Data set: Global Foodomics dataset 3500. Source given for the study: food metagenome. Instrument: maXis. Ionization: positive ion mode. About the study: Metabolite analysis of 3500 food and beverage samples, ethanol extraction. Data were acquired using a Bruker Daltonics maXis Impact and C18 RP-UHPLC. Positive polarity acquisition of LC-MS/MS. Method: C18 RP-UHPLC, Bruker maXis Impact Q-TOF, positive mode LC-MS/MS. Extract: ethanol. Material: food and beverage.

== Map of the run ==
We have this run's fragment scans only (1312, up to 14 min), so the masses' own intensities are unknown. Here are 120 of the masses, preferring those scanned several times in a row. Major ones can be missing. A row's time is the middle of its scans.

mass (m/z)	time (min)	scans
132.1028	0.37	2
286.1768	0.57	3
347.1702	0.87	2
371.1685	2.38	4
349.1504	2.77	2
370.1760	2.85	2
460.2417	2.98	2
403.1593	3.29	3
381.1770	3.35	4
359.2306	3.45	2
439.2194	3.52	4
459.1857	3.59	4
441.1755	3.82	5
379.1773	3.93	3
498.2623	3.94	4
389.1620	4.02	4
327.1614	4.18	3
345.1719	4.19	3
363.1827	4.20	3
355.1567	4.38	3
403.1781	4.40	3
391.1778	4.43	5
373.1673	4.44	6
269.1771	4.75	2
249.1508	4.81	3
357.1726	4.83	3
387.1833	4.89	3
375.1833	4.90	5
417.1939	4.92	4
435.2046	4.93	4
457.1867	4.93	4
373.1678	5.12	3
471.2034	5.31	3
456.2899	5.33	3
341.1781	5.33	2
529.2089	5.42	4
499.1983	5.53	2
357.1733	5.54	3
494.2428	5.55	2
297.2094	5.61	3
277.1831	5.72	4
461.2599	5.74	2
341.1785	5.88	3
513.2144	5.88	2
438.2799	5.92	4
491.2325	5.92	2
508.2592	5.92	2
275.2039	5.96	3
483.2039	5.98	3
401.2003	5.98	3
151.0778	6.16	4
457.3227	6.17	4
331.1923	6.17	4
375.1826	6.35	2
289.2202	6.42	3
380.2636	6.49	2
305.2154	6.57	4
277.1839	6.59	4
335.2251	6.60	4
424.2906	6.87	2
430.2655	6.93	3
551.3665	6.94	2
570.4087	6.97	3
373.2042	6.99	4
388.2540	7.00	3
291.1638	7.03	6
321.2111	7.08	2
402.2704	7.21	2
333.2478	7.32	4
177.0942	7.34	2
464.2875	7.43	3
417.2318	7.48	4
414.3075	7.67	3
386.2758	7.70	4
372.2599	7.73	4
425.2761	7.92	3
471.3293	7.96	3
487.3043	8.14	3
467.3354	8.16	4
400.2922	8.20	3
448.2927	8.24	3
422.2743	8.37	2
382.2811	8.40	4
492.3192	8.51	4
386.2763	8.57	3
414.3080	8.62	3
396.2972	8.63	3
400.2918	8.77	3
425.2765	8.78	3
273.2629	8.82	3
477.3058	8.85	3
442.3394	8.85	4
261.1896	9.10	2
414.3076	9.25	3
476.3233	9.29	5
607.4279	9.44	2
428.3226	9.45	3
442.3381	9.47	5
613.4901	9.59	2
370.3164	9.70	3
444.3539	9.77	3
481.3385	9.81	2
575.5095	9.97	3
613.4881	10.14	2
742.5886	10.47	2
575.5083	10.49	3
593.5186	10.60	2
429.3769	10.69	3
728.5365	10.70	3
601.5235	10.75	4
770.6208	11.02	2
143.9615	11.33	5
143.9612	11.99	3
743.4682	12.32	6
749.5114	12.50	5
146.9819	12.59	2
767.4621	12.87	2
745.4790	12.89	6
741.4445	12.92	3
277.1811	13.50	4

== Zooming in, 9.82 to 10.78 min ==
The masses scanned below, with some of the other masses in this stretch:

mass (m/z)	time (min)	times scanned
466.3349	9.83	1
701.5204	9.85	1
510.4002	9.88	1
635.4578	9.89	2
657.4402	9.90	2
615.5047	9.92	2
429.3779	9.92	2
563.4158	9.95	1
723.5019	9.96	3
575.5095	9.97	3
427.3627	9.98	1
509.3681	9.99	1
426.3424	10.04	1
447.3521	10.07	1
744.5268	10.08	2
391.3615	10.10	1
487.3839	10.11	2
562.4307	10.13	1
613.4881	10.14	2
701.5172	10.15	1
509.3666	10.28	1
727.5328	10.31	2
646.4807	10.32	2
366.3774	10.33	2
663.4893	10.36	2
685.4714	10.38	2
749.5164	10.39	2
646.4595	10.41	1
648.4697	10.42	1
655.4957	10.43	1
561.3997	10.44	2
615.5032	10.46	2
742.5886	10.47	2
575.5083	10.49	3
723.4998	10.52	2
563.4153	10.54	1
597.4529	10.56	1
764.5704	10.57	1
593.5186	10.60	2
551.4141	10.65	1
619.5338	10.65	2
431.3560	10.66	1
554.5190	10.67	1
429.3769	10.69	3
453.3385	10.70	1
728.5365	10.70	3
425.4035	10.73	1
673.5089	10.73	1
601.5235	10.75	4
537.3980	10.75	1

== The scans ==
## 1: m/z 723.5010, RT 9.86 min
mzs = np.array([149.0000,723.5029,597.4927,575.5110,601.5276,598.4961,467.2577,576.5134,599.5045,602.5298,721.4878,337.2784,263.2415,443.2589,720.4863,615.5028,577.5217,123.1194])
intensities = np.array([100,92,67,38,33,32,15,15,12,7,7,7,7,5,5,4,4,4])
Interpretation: Tentative composition C41H72O8P+. This scan alone may not settle the call.

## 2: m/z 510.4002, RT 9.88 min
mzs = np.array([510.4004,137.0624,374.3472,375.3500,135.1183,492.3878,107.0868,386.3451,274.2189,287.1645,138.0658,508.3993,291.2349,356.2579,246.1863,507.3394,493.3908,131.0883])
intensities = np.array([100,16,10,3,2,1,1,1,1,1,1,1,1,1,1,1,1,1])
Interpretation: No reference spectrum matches. Formula: undetermined. Small ions: 135.1183 C10H15+, 107.0868 C8H11+.

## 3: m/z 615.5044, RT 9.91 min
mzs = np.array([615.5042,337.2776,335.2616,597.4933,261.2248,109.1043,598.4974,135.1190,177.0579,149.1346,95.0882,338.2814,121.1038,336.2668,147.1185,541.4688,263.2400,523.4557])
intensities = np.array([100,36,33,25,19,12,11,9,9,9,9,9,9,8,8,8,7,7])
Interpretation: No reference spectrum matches. Formula: undetermined. Small ions: 149.1346 C11H17+, 147.1185 C11H15+.

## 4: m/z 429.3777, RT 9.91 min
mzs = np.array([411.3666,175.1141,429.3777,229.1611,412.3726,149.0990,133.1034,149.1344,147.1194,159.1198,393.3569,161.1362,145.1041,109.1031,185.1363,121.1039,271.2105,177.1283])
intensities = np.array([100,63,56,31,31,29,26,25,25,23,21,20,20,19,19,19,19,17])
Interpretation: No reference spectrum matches. Formula: undetermined. Small ions: 149.1344 C11H17+.

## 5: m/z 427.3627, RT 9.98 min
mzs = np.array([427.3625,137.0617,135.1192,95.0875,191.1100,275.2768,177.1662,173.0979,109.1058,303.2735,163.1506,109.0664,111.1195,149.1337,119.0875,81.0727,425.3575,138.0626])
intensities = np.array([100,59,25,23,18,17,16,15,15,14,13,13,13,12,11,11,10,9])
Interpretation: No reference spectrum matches. Formula: undetermined. Small ions: 149.1337 C11H17+, 109.0664 C7H9O+.

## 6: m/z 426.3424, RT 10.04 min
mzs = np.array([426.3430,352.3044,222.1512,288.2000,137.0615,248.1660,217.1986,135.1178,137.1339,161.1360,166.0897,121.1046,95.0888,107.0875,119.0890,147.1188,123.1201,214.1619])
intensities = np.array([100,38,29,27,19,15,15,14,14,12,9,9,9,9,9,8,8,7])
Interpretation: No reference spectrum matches. Formula: undetermined. Small ions: 147.1188 C11H15+, 137.1339 C10H17+, 135.1178 C10H15+.

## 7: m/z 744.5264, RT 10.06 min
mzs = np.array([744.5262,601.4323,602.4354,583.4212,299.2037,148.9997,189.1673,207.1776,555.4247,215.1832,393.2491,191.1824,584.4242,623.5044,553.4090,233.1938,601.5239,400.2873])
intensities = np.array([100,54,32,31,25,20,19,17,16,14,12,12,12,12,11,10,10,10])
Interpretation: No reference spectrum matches. Formula: undetermined.

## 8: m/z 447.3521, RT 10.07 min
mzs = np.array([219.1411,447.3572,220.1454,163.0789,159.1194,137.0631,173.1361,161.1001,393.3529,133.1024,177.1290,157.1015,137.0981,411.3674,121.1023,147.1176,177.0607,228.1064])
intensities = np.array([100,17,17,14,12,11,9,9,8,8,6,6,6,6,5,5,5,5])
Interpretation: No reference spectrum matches. Formula: undetermined. Small ions: 157.1015 C12H13+, 137.0981 C9H13O+, 133.1024 C10H13+.

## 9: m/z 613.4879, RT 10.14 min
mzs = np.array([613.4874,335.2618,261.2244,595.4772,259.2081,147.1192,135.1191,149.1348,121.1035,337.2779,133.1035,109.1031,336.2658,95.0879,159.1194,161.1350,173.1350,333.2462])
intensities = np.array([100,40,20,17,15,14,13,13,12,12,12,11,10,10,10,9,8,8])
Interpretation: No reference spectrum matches. Formula: undetermined.

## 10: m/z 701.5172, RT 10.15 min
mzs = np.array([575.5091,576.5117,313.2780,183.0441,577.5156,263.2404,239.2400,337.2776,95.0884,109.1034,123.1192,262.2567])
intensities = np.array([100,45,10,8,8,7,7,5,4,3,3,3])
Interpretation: Tentatively 1-palmitoyl-2-linoleoyl-glycero-3-phosphoethanol, CCCCCC=CCC=CCCCCCCCC(=O)OC(COC(=O)CCCCCCCCCCCCCCC)COP(=O)(O)OCC or a related isomer (C39H73O8P, [M+H]+). Likely class: Glycerophospholipids.
Peaks: 575.5091 C37H67O4+; 337.2776 C21H37O3+; 313.2780 C19H37O3+; 263.2404 C18H31O+; 239.2400 C16H31O+; 183.0441 C5H12O5P+

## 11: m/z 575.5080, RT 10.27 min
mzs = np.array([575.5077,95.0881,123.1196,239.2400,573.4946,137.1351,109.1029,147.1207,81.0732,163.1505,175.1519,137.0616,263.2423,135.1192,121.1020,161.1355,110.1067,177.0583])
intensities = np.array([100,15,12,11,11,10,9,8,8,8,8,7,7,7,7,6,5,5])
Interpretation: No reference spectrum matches. Formula: undetermined. Small ions: 121.1020 C9H13+, 109.1029 C8H13+.

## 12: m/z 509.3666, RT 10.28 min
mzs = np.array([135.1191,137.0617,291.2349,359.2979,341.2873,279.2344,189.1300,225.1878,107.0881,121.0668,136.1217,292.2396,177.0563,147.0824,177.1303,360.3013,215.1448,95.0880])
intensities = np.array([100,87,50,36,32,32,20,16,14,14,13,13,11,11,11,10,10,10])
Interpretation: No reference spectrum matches. Formula: undetermined.

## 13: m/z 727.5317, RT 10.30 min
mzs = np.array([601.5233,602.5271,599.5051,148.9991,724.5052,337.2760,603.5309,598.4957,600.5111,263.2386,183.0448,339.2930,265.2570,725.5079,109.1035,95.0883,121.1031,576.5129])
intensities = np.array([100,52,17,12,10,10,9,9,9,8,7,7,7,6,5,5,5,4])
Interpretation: Tentatively CCCCCC=CCC=CCCCCCCCC(=O)OC(COC(=O)CCCCCCCC=CCCCCCCCC)COP(=O)(O)OCC or a related isomer (C41H75O8P, [M+H]+).
Peaks: 601.5233 C39H69O4+; 599.5051 C39H67O4+; 339.2930 C21H39O3+; 337.2760 C21H37O3+; 263.2386 C18H31O+; 183.0448 C12H7O2+; 121.1031 C9H13+

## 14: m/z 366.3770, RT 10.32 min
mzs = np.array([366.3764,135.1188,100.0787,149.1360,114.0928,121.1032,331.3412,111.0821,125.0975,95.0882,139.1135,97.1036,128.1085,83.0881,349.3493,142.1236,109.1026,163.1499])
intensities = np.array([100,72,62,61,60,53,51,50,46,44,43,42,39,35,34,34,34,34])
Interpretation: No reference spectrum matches. Formula: undetermined. Losses from the precursor: H2O + NH3 to 331.3412. Small ions: 163.1499 C12H19+, 139.1135 C9H15O+, 135.1188 C10H15+, 128.1085 C7H14NO+, 125.0975 C8H13O+, 114.0928 C6H12NO+, 111.0821 C7H11O+, 109.1026 C8H13+.

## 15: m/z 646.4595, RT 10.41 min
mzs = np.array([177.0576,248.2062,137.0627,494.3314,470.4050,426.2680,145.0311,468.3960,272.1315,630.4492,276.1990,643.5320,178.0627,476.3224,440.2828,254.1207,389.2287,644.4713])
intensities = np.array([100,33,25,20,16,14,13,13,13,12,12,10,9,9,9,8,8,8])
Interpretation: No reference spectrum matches. Formula: undetermined.

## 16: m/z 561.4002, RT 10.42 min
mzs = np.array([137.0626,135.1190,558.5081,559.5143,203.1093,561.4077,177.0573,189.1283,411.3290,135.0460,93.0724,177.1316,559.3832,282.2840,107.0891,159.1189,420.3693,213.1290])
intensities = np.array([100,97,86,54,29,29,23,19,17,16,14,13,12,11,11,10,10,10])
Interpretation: Tentative composition C31H53N4O5+. Some main peaks are unassigned, so the spectrum may be mixed.

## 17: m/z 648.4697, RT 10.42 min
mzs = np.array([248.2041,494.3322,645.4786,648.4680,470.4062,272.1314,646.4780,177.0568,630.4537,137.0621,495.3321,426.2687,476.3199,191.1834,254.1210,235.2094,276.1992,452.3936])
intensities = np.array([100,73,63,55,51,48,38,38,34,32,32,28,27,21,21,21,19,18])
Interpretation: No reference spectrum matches. Formula: undetermined.

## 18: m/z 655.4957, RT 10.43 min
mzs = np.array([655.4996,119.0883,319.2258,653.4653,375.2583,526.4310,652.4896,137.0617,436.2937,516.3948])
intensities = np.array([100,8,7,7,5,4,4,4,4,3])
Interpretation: Tentative composition C39H68NaO6+. This scan alone may not settle the call.

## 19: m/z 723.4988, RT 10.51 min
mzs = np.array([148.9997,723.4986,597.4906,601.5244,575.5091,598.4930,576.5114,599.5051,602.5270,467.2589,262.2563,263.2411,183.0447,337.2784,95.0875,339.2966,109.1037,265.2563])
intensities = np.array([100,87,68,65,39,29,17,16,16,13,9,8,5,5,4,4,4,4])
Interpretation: Tentative composition C39H73NaO8P+. Likely class: Glycerophospholipids.
Peaks: 723.4986 precursor; 601.5244 C37H70NaO4+; 599.5051 C37H68NaO4+; 575.5091 C37H67O4+; 467.2589 C23H41NaO6P+; 337.2784 C21H37O3+; 183.0447 C12H7O2+

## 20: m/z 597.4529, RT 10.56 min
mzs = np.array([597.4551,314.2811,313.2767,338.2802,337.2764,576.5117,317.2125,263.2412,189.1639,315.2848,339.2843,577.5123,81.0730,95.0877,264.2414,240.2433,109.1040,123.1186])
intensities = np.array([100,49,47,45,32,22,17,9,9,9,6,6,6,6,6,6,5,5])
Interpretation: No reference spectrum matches. Formula: undetermined. Small ions: 123.1186 C9H15+.

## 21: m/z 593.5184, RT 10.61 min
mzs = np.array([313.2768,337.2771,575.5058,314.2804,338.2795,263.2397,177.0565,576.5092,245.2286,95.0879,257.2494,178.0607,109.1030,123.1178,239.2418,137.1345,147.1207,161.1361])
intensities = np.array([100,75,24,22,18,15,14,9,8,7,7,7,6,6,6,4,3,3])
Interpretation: Tentative composition C37H69O5+.
Peaks: 575.5058 C37H67O4+; 337.2771 C21H37O3+; 313.2768 C19H37O3+; 263.2397 C18H31O+; 257.2494 C16H33O2+; 245.2286 C18H29+; 177.0565 C10H9O3+; 137.1345 C10H17+; 123.1178 C9H15+; 109.1030 C8H13+

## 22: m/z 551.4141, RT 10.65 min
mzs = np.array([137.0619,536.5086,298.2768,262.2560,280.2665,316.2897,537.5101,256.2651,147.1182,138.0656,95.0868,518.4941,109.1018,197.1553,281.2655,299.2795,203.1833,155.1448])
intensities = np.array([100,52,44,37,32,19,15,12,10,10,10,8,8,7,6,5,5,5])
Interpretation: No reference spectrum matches. Formula: undetermined. Small ions: 155.1448 C10H19O+, 147.1182 C11H15+, 109.1018 C8H13+, 95.0868 C7H11+.

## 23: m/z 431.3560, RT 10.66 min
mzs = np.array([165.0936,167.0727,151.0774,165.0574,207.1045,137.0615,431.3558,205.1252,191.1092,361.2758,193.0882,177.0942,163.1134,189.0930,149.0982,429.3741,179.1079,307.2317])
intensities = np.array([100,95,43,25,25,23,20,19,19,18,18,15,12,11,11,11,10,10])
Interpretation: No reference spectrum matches. Formula: undetermined. Small ions: 163.1134 C11H15O+, 151.0774 C9H11O2+, 149.0982 C10H13O+.

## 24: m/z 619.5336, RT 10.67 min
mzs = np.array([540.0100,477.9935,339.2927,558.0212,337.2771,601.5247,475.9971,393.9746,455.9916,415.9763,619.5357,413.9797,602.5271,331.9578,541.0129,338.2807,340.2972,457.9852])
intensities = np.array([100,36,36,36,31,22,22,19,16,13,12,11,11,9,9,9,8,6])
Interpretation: Tentative composition C39H71O5+. Some main peaks are unassigned, so the spectrum may be mixed.

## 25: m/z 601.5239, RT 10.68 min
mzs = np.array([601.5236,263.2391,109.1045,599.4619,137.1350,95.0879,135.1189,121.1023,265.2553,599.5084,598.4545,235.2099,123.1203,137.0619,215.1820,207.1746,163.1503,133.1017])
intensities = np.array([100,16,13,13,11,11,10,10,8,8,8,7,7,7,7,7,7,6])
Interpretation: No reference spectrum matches. Formula: undetermined. Small ions: 163.1503 C12H19+, 135.1189 C10H15+, 133.1017 C10H13+, 121.1023 C9H13+.

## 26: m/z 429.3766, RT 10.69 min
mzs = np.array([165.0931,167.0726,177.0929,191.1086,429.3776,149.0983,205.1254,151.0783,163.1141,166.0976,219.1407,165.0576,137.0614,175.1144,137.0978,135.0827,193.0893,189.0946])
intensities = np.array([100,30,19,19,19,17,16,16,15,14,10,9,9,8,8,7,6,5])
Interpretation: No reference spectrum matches. Formula: undetermined. Small ions: 165.0931 C10H13O2+, 137.0978 C9H13O+.

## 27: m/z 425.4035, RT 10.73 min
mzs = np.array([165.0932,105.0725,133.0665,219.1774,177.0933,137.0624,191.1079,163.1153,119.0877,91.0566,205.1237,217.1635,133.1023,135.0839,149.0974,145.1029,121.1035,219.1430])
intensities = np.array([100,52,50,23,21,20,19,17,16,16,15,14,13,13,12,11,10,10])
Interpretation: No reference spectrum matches. Formula: undetermined. Small ions: 165.0932 C10H13O2+, 145.1029 C11H13+, 133.1023 C10H13+.

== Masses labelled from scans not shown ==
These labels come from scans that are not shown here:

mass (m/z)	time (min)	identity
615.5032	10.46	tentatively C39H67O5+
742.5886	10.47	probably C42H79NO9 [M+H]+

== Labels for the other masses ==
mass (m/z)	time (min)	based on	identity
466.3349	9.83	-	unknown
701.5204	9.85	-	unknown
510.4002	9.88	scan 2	unknown
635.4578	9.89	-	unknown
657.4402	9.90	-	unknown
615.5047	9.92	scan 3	unknown
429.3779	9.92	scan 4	unknown
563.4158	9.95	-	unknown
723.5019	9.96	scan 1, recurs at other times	tentatively C41H72O8P+ (perhaps background, or a peak's tail)
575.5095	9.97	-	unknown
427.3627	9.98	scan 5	unknown
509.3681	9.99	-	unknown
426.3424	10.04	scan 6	unknown
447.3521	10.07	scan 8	unknown
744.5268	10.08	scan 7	unknown
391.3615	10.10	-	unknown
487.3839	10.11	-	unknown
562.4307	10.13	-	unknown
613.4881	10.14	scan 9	unknown
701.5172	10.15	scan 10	tentatively 1-palmitoyl-2-linoleoyl-glycero-3-phosphoethanol or an isomer, C39H73O8P [M+H]+
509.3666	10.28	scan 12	unknown
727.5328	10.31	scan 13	tentatively CCCCCC=CCC=CCCCCCCCC(=O)OC(COC(=O)CCCCCCCC=CCCCCCCCC)COP(=O)(O)OCC or an isomer, C41H75O8P [M+H]+
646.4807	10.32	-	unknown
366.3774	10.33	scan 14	unknown
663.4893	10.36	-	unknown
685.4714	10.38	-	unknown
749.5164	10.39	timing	probably [M+Na]+ of the molecule that gives 727.5328 (C41H75O8P)
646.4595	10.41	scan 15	unknown
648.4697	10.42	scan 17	unknown
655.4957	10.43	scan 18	tentatively C39H68NaO6+
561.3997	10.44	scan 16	tentatively C31H53N4O5+ (the spectrum may be mixed)
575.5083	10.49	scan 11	unknown
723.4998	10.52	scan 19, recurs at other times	tentatively C39H73NaO8P+ (perhaps background, or a peak's tail)
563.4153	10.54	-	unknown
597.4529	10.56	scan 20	unknown
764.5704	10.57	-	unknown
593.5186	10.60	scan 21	tentatively C37H69O5+
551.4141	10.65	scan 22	unknown
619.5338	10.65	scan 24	tentatively C39H71O5+ (the spectrum may be mixed)
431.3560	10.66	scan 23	unknown
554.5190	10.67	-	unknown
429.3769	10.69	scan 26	unknown
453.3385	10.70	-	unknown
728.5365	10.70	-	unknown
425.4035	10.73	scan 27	unknown
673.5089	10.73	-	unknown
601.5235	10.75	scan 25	unknown
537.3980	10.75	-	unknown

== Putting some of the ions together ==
- At 10.31 min, 2 masses probably come from one molecule, tentatively CCCCCC=CCC=CCCCCCCCC(=O)OC(COC(=O)CCCCCCCC=CCCCCCCCC)COP(=O)(O)OCC or an isomer (C41H75O8P): 727.5328 [M+H]+ and 749.5164 [M+Na]+.